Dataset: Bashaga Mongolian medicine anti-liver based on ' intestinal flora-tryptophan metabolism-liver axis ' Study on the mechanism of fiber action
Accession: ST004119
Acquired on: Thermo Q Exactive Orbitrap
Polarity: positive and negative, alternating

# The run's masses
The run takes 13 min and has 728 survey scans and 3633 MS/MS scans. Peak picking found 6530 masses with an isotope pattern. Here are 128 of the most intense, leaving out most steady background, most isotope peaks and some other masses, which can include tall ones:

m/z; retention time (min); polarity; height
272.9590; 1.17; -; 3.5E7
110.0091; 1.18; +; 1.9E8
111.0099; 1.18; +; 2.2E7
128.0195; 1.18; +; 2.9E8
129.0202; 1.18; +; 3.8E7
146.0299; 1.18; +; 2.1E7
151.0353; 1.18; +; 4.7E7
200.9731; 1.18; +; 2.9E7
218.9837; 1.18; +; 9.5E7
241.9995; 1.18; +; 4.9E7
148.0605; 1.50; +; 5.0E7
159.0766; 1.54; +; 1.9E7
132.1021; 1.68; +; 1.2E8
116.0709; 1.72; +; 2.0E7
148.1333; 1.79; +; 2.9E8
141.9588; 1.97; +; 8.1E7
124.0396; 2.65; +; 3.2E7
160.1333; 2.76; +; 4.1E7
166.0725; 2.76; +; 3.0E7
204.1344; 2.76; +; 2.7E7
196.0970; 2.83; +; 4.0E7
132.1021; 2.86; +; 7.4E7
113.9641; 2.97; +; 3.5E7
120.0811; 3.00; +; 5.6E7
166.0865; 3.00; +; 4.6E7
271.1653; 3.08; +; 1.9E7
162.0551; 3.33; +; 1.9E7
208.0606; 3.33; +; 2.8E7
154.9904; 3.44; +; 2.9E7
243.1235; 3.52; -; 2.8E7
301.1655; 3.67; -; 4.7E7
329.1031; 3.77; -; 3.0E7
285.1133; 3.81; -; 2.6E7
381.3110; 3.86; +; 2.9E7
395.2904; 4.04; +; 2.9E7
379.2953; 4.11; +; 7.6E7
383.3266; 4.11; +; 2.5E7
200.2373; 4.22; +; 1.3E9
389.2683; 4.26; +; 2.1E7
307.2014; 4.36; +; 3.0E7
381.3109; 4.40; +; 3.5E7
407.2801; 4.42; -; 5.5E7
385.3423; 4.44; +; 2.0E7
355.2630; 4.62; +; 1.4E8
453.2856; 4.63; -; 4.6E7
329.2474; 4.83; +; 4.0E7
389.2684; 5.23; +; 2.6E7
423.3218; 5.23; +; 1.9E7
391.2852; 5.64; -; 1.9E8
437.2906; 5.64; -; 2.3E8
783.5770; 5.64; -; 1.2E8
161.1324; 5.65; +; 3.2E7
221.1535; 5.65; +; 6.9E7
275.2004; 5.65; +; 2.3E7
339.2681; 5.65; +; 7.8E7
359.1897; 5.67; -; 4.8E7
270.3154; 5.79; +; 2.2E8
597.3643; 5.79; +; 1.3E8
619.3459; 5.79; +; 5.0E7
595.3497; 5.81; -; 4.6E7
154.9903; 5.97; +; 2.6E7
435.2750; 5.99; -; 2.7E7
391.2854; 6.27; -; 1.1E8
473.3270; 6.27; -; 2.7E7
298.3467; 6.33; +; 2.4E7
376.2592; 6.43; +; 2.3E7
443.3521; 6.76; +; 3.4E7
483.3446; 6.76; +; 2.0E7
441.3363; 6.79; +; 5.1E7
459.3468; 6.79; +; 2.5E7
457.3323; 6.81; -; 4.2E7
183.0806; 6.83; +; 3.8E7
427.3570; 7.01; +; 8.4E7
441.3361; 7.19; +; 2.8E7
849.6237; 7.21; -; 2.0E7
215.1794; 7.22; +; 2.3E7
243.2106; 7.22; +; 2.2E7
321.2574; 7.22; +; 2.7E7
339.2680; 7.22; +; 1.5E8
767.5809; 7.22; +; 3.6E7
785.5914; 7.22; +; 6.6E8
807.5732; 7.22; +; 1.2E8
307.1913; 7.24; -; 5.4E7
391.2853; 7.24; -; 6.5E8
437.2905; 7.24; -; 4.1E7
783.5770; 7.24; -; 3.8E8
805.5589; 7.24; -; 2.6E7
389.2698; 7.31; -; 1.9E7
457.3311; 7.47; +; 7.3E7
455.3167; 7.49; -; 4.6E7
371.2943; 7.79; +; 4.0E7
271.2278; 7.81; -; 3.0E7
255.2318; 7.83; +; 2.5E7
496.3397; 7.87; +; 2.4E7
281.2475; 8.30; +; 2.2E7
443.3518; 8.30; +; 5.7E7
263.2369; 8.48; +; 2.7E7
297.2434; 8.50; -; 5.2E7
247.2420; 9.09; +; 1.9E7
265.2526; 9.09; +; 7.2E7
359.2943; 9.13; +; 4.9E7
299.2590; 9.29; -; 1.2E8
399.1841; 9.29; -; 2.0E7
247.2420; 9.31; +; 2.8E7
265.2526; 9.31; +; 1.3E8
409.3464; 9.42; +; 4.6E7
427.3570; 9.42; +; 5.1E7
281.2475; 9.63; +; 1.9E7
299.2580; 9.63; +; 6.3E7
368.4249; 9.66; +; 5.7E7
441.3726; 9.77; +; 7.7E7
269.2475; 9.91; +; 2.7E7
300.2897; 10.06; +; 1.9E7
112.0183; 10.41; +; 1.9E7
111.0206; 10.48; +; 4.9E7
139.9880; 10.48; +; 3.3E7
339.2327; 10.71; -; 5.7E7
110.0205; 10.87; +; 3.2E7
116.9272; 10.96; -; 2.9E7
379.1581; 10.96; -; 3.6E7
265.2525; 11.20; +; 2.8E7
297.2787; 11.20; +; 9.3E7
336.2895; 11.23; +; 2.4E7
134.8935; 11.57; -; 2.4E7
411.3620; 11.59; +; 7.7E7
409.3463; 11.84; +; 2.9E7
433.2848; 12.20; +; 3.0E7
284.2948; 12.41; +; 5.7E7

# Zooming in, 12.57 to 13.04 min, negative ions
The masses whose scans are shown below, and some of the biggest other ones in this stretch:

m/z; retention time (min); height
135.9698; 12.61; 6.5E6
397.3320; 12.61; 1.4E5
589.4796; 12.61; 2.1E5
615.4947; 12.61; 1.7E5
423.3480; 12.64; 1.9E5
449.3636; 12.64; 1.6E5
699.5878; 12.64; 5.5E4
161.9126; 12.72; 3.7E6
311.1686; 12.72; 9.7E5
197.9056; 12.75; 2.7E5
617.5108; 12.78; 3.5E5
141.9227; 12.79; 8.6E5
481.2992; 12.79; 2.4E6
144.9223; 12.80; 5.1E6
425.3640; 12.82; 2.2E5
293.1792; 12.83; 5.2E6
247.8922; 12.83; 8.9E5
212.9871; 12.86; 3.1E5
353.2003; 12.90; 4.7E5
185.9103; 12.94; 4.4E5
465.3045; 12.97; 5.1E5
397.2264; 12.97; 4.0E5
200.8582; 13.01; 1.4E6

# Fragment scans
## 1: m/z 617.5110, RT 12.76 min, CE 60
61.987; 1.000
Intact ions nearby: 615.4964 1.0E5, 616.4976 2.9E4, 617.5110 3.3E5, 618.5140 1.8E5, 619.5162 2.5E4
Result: Likely inorganic or metal-containing ion. Estimated probability 0.65.

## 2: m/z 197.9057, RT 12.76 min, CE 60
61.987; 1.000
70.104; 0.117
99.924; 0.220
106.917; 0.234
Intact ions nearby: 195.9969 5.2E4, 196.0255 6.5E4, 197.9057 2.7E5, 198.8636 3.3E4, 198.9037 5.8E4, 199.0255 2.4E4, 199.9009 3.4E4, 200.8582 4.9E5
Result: Likely inorganic or metal-containing ion. Estimated probability 0.65.

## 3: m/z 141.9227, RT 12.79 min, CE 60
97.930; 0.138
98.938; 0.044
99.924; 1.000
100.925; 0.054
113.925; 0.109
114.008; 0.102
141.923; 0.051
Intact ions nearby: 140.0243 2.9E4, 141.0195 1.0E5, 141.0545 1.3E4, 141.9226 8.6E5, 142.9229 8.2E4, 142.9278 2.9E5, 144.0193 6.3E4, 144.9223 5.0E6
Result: Likely inorganic or metal-containing ion. Estimated probability 0.80.

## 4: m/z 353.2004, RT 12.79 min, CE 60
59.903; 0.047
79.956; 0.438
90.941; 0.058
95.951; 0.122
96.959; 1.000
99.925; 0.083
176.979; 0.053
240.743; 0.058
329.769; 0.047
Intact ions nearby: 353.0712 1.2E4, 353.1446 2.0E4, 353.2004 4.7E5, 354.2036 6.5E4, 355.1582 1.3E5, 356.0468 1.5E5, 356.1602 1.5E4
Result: Tentative composition C16H33O6S-. Another ion of the same compound would help confirm this.

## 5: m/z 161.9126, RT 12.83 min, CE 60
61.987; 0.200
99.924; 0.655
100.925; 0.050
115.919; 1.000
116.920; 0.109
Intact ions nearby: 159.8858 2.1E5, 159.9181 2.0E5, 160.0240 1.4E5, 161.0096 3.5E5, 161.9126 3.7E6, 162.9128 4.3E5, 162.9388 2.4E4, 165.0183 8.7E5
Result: Likely inorganic or metal-containing ion. Estimated probability 0.80.

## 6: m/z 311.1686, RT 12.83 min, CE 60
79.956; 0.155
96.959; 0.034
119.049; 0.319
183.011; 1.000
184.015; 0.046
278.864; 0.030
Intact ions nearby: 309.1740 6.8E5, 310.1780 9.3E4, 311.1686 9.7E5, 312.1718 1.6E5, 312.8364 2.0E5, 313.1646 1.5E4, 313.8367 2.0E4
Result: The ion is C17H27O3S-. This scan alone may not settle the call.

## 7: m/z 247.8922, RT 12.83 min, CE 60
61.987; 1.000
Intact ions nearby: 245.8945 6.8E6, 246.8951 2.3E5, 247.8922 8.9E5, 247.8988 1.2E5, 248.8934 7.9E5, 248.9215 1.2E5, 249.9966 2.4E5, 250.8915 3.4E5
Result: Likely inorganic or metal-containing ion. This scan alone may not settle the call. Estimated probability 0.78.

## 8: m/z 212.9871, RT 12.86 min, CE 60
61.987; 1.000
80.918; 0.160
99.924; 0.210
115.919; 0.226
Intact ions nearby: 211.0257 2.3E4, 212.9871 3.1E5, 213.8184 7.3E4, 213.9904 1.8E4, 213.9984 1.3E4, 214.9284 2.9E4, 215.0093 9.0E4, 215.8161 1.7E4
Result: Likely inorganic or metal-containing ion. Estimated probability 0.80.

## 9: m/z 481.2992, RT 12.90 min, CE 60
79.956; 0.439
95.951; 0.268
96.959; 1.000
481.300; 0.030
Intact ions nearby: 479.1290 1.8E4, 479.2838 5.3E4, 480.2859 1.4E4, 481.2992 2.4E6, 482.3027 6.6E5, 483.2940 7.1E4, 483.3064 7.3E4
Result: Tentative composition C27H45O5S-.

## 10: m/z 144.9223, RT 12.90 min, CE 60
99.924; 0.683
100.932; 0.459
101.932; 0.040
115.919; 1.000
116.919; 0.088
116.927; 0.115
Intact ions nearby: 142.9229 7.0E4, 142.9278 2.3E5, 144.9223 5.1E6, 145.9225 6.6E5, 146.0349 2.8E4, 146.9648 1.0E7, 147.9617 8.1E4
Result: Likely inorganic or metal-containing ion. Estimated probability 0.80.

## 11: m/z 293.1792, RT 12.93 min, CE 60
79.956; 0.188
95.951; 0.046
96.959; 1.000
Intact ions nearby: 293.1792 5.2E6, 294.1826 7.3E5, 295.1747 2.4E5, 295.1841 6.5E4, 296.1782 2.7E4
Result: The ion is C14H29O4S-. This scan alone may not settle the call.

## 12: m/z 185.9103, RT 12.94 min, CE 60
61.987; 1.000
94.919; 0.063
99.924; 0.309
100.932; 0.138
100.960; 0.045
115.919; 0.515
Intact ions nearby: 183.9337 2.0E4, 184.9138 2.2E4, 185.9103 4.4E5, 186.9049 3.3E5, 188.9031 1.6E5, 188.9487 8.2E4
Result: Likely inorganic or metal-containing ion. Estimated probability 0.80.

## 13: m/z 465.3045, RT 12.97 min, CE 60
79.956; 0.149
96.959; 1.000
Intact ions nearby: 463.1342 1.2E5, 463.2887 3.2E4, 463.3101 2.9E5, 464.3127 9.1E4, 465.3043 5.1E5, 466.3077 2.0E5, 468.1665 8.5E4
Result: Tentatively cholesterol sulfate, CC(C)CCCC(C)C1CCC2C3CC=C4CC(OS(=O)(=O)O)CCC4(C)C3CCC12C (C27H46O4S, [M-H]-).

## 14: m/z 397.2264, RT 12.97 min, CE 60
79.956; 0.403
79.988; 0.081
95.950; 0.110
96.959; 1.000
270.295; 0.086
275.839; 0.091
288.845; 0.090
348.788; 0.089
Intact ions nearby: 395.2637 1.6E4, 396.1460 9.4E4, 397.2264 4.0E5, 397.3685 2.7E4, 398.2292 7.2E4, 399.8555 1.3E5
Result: Tentative composition C18H37O7S-. This spectrum alone may not be enough to confirm it.

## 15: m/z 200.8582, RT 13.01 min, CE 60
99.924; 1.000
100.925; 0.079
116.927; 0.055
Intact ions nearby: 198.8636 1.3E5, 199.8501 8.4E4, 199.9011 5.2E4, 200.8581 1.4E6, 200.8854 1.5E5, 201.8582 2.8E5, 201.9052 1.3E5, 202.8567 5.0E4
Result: Likely inorganic or metal-containing ion. Estimated probability 0.80.

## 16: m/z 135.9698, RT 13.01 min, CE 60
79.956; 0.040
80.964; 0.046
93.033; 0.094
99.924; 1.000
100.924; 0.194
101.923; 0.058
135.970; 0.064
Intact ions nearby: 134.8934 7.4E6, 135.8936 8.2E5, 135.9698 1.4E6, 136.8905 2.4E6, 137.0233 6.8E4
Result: Likely inorganic or metal-containing ion. Estimated probability 0.80.

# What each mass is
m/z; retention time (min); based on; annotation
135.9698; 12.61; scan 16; probably an inorganic or metal-containing ion
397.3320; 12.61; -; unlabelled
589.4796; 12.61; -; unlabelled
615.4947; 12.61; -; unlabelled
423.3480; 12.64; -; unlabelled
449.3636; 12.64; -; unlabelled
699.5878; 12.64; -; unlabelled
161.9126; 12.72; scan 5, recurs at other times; probably an inorganic or metal-containing ion (perhaps background, or a peak's tail)
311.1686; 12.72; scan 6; probably C17H27O3S-
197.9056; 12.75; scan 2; probably an inorganic or metal-containing ion
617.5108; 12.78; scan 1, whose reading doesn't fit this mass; unlabelled
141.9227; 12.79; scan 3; probably an inorganic or metal-containing ion
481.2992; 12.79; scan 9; tentatively C27H45O5S-
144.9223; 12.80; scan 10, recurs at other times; probably an inorganic or metal-containing ion (perhaps background, or a peak's tail)
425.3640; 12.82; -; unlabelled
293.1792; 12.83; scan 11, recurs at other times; probably C14H29O4S- (perhaps background, or a peak's tail)
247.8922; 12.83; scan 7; probably an inorganic or metal-containing ion
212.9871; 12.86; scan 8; probably an inorganic or metal-containing ion
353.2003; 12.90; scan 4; tentatively C16H33O6S-
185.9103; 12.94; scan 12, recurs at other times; probably an inorganic or metal-containing ion (perhaps background, or a peak's tail)
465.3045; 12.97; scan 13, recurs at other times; tentatively cholesterol sulfate, C27H46O4S [M-H]- (perhaps background, or a peak's tail)
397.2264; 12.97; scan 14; tentatively C18H37O7S-
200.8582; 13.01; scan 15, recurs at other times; probably an inorganic or metal-containing ion (perhaps background, or a peak's tail)